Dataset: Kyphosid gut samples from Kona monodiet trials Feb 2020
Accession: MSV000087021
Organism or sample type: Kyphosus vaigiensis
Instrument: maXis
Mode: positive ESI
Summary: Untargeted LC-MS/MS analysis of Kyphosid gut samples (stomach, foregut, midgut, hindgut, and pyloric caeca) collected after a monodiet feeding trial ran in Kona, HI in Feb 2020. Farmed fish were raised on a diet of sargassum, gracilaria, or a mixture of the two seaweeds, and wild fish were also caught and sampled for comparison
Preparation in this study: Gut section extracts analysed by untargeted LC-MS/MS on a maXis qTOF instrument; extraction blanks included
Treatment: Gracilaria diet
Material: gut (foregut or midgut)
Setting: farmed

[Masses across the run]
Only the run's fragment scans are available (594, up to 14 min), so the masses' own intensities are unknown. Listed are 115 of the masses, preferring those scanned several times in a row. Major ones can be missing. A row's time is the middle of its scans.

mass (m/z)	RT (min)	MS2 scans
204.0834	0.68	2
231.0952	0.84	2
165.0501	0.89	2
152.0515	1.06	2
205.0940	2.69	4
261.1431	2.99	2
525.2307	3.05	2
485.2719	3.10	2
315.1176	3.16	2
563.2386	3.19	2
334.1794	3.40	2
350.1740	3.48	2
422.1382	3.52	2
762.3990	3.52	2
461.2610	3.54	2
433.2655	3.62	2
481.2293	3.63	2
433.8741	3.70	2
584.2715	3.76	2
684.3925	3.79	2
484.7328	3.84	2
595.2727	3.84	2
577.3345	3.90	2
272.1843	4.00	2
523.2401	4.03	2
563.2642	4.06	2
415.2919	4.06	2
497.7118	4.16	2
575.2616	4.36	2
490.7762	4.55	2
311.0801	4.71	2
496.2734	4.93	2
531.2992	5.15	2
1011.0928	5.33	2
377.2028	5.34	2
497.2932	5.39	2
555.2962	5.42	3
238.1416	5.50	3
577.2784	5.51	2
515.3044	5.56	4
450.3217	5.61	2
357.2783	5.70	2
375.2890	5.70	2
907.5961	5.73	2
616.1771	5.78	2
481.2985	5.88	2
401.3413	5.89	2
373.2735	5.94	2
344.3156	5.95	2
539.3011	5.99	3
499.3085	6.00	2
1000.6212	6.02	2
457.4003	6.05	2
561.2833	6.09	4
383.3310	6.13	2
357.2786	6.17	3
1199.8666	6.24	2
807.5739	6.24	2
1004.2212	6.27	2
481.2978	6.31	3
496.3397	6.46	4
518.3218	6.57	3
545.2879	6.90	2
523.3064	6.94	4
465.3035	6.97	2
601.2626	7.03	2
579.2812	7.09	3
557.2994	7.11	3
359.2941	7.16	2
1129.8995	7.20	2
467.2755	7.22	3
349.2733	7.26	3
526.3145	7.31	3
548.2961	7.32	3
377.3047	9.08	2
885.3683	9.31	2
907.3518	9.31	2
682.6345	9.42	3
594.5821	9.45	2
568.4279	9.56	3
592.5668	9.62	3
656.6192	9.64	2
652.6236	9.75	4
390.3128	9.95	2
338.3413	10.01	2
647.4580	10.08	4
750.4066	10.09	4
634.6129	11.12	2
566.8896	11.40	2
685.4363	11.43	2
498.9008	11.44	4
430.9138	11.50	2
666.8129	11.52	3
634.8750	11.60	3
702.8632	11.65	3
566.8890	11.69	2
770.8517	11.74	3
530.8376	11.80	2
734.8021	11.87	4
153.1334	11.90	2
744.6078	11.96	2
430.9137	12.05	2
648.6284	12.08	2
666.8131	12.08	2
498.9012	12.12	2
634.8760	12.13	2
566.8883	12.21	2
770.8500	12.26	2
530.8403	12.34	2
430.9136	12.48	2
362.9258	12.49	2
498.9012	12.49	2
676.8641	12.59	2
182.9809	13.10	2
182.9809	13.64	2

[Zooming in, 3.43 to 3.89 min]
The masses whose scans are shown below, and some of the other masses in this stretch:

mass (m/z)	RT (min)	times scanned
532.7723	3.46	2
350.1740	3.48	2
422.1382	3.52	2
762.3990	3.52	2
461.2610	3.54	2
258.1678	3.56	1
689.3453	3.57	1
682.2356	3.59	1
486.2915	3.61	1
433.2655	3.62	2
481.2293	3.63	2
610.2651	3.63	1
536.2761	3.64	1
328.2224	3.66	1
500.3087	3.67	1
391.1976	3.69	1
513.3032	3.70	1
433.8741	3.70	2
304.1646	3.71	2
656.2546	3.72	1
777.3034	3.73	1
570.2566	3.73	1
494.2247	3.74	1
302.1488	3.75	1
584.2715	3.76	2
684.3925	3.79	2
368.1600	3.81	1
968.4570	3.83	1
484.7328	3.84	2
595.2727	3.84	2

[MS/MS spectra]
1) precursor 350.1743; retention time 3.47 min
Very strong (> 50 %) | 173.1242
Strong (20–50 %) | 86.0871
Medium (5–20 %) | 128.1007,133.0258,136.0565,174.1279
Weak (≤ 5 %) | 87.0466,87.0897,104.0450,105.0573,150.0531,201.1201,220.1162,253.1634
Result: Ion C14H28N3O5S+, likely [M+H]+ of C14H27N3O5S; structure open. Confidence 0.93. Likely class: Carboxylic acids and derivatives. A better scan would help confirm this.
Peaks:
- 220.1162 C13H18NS+
Possible structures for C14H27N3O5S [M+H]+ (probability):
- Ser-Ile-Met, CCC(C)C(NC(=O)C(N)CO)C(=O)NC(CCSC)C(=O)O 0.10
- Ser-Leu-Met, CSCCC(NC(=O)C(CC(C)C)NC(=O)C(N)CO)C(=O)O 0.06
- other 0.84

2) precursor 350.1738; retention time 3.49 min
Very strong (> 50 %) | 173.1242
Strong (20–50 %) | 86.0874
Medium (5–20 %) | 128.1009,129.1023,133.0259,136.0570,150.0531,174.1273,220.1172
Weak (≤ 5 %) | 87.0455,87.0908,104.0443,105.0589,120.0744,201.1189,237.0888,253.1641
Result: Ion C14H28N3O5S+, likely [M+H]+ of C14H27N3O5S; structure open. Confidence 0.91. Likely class: Carboxylic acids and derivatives. A better scan would help confirm this.
Peaks:
- 220.1172 C9H18NO5+ loss of C5H10N2S
Possible structures for C14H27N3O5S [M+H]+ (probability):
- Ser-Ile-Met, CCC(C)C(NC(=O)C(N)CO)C(=O)NC(CCSC)C(=O)O 0.10
- Ser-Leu-Met, CSCCC(NC(=O)C(CC(C)C)NC(=O)C(N)CO)C(=O)O 0.06
- other 0.84

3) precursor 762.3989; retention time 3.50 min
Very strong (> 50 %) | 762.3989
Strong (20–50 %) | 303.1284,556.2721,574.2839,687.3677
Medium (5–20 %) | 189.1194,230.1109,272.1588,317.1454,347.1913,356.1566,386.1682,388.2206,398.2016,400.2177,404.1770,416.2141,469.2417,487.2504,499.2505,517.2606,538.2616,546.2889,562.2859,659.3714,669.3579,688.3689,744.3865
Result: Neutral losses: H2O to 744.3865, C2H5NO2 to 687.3677.

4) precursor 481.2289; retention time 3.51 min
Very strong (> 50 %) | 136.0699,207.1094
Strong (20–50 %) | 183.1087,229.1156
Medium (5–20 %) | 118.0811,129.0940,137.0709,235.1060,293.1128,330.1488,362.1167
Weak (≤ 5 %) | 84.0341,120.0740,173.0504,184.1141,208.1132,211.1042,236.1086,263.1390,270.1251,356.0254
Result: Composition C22H33N4O8+; not identified further. A better scan would help confirm this.

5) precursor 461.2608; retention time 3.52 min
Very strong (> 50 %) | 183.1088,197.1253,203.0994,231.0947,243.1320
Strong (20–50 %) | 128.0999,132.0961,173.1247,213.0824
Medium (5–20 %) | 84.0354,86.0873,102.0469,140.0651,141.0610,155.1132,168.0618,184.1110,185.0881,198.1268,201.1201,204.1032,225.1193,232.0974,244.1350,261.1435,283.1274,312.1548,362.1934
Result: Composition C20H37N4O8+; not identified further. A better scan would help confirm this.

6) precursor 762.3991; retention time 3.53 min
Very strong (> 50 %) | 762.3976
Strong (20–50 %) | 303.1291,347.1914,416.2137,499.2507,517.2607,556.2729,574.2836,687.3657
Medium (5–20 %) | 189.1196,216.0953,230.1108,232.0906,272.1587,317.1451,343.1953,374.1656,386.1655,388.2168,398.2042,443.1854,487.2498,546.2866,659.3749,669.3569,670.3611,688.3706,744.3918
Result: Neutral losses: H2O to 744.3918, C2H5NO2 to 687.3657.

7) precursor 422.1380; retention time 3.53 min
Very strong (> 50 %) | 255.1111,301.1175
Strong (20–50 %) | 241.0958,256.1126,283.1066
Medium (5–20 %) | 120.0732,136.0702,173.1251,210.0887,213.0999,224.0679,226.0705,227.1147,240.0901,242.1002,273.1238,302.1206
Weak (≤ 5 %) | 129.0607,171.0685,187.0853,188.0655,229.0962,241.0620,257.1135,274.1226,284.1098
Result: Ion C19H24N3O6S+, likely [M+H]+ of C19H23N3O6S; structure open. Confidence 0.92. Likely class: Carboxylic acids and derivatives.
Peaks:
- 301.1175 C16H17N2O4+ loss of C3H7NO2S
- 283.1066 C16H15N2O3+ loss of C3H9NO3S
- 273.1238 C15H17N2O3+ loss of C4H7NO3S
- 255.1111 C12H17NO5+•
- 241.0958 C11H15NO5+•
- 240.0901 C8H18NO5S+ loss of C11H6N2O
- 229.0962 C13H13N2O2+ loss of C6H11NO4S
- 227.1147 C11H17NO4+•
- 226.0705 C10H12NO5+ loss of C9H12N2OS

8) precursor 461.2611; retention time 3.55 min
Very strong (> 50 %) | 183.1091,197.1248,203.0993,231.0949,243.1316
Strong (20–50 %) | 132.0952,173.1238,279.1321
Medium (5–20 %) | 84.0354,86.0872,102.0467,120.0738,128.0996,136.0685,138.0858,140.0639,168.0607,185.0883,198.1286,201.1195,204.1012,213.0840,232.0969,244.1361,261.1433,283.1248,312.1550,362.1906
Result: Composition C20H37N4O8+; not identified further. A better scan would help confirm this.

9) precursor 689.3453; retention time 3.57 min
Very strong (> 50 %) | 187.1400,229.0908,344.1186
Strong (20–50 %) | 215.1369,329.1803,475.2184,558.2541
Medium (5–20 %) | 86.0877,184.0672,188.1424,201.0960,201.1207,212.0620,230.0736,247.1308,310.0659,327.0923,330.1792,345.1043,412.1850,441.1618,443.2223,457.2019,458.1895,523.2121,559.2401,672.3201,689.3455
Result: Ion C28H49N8O12+, likely [M+H]+ of C28H48N8O12; structure open. Confidence 0.77.
Peaks:
- 689.3455 precursor
- 672.3201 C28H46N7O12+ loss of NH3
- 523.2121 C17H31N8O11+ loss of C11H18O
- 475.2184 C22H35O11+
- 458.1895 C18H28N5O9+
- 441.1618 C18H25N4O9+
- 247.1308 C11H15N6O+

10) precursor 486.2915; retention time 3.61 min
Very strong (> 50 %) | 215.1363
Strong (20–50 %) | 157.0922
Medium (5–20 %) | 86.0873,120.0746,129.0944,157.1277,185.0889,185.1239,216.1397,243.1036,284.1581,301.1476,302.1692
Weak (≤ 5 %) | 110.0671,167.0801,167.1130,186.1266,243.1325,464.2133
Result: Tentative composition C22H40N5O7+. Another ion of the same compound would help confirm this.

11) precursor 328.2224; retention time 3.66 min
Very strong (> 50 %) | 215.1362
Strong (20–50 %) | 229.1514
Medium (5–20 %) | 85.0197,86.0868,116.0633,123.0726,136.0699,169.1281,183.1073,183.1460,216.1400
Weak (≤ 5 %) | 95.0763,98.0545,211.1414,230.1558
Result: Composition C16H30N3O4+; not identified further. A better scan would help confirm this. Some main peaks are unassigned, so the spectrum may be mixed.

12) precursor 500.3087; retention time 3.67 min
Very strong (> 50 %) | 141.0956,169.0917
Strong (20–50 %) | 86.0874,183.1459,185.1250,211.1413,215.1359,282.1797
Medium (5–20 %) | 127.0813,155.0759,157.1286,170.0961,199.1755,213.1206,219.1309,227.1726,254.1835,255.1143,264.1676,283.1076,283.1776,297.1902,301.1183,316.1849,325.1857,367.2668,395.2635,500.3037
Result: Composition C23H42N5O7+; not identified further. A better scan would help confirm this.

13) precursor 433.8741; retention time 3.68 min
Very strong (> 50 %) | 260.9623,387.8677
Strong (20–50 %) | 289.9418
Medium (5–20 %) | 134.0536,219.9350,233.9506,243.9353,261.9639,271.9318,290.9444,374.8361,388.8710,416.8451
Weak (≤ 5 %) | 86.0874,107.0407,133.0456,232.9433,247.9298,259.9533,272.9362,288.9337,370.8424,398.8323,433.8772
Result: Composition C14H10BrClNO2S3+; not identified further.

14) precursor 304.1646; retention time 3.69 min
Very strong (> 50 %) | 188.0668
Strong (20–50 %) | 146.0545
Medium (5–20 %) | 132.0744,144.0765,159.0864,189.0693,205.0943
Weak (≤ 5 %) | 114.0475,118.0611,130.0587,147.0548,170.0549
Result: Composition C16H22N3O3+; not identified further. A better scan would help confirm this. Some main peaks are unassigned, so the spectrum may be mixed.

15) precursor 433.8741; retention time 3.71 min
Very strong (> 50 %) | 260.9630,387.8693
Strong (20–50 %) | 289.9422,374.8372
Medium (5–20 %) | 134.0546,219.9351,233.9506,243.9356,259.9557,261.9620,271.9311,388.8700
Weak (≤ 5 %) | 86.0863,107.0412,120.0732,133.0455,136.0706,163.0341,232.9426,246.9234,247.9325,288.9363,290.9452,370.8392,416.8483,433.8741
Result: Composition C14H10BrClNO2S3+; not identified further.

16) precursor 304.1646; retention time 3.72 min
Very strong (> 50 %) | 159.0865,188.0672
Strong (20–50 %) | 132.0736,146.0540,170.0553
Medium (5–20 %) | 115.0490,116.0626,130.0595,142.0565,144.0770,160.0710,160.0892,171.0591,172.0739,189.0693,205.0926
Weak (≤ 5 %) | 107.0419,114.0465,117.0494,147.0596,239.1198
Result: Tentative composition C16H22N3O3+. Some main peaks are unassigned, so the spectrum may be mixed.

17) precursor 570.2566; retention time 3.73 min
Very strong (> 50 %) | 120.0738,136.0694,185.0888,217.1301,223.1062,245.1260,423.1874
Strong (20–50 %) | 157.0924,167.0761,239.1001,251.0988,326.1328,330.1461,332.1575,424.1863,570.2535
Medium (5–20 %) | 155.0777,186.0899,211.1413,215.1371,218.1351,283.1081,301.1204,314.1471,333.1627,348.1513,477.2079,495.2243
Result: Tentative composition C28H36N5O8+. Confidence 0.59.
Peaks:
- 570.2535 precursor
- 495.2243 C26H31N4O6+ loss of C2H5NO2
- 424.1863 C23H26N3O5+ loss of C5H10N2O3
- 423.1874 C19H27N4O7+ loss of C9H9NO
- 348.1513 C12H22N5O7+
- 332.1575 C12H22N5O6+
- 301.1204 C19H15N3O+•
- 283.1081 C16H15N2O3+
- 251.0988 C7H15N4O6+
- 217.1301 C8H17N4O3+

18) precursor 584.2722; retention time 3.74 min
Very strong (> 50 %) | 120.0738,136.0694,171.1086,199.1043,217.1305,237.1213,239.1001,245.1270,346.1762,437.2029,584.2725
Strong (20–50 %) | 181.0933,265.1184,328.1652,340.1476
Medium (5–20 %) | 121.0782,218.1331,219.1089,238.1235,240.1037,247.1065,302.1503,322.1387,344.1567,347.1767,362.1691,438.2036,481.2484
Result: Ion C29H38N5O8+, likely [M+H]+ of C29H37N5O8; structure open. Confidence 0.96. Likely class: Polypeptides.
Peaks:
- 584.2725 precursor
- 437.2029 C20H29N4O7+ loss of C9H9NO
- 362.1691 C15H26N2O8+•
- 346.1762 C18H24N3O4+
- 344.1567 C13H22N5O6+
- 340.1476 C10H22N5O8+
- 328.1652 C18H22N3O3+
- 322.1387 C15H20N3O5+
- 302.1503 C16H20N3O3+
- 265.1184 C13H17N2O4+
- 219.1089 C7H15N4O4+
- 217.1305 C8H17N4O3+
- 199.1043 C4H15N4O5+
- 181.0933 C4H13N4O4+
Possible structures for C29H37N5O8 [M+H]+ (probability):
- CC(O)C(NC(=O)C1CCCN1C(=O)C(N)Cc1ccccc1)C(=O)NC(Cc1ccc(O)cc1)C(=O)NCC(=O)O (in silico) 0.23
- other 0.77

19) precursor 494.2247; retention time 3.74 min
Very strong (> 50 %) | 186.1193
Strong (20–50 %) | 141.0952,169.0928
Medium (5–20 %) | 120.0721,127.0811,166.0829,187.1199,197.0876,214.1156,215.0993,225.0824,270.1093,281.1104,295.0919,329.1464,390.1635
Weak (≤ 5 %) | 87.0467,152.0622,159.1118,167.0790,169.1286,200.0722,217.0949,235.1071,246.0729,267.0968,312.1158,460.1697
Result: Tentative composition C22H32N5O8+.

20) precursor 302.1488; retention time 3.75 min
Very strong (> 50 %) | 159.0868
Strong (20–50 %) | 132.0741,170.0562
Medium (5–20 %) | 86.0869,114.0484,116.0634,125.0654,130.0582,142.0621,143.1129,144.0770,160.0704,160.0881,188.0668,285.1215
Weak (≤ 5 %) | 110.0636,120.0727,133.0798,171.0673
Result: Tentative composition C16H20N3O3+. A better scan would help confirm this. Some main peaks are unassigned, so the spectrum may be mixed.

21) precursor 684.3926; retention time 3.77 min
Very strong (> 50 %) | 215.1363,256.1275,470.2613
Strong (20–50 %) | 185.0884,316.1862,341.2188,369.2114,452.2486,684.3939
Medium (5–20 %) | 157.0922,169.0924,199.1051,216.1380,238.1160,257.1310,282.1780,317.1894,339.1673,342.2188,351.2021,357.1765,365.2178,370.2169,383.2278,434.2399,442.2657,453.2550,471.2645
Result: Ion C31H54N7O10+, likely [M+H]+ of C31H53N7O10; structure open. Confidence 0.98. Likely class: Polypeptides.
Peaks:
- 684.3939 precursor
- 470.2613 C21H36N5O7+
- 453.2550 C18H37N4O9+
- 342.2188 C20H28N3O2+
- 339.1673 C15H23N4O5+
- 316.1862 C14H26N3O5+
- 282.1780 C9H24N5O5+

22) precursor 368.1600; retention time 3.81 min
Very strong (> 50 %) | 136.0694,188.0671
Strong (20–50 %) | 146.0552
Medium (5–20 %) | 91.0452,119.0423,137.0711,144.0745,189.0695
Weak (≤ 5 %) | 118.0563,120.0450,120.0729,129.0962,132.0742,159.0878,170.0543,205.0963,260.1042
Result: Tentative composition C20H22N3O4+. Some main peaks are unassigned, so the spectrum may be mixed.

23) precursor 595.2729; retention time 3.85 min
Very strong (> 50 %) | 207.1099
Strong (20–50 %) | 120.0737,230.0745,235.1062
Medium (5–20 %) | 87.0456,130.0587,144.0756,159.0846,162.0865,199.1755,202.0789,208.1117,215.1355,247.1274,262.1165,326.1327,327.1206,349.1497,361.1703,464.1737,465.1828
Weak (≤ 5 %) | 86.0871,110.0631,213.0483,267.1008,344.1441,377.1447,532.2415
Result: Tentative composition C26H44KN4O9+. Another ion of the same compound would help confirm this. Confidence 0.51.
Peaks:
- 532.2415 C25H39KN3O7+ loss of CH5NO2
- 361.1703 C14H25N4O7+
- 344.1441 C14H22N3O7+
- 262.1165 C8H21KN3O4+
- 162.0865 C5H12N3O3+

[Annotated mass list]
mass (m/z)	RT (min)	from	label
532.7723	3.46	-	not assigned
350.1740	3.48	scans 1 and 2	probably C14H27N3O5S [M+H]+
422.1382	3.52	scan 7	probably C19H23N3O6S [M+H]+
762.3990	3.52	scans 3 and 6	not assigned
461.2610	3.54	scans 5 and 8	probably C20H37N4O8+
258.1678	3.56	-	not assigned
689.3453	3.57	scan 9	probably C28H48N8O12 [M+H]+
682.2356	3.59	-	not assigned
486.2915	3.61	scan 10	tentatively C22H40N5O7+
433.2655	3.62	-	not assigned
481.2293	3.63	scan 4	probably C22H33N4O8+
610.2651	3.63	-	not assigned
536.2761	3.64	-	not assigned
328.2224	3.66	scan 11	probably C16H30N3O4+ (the spectrum may be mixed)
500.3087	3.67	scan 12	probably C23H42N5O7+
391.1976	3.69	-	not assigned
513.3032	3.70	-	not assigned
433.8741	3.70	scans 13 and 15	probably C14H10BrClNO2S3+
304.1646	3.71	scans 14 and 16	probably C16H22N3O3+ (the spectrum may be mixed)
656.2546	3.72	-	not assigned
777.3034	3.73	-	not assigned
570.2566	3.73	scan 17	tentatively C28H36N5O8+
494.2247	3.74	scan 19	tentatively C22H32N5O8+
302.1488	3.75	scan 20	tentatively C16H20N3O3+ (the spectrum may be mixed)
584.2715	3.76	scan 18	probably C29H37N5O8 [M+H]+
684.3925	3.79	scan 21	probably C31H53N7O10 [M+H]+
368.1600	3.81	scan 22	tentatively C20H22N3O4+ (the spectrum may be mixed)
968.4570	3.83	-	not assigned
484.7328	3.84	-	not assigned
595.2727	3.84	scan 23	tentatively C26H44KN4O9+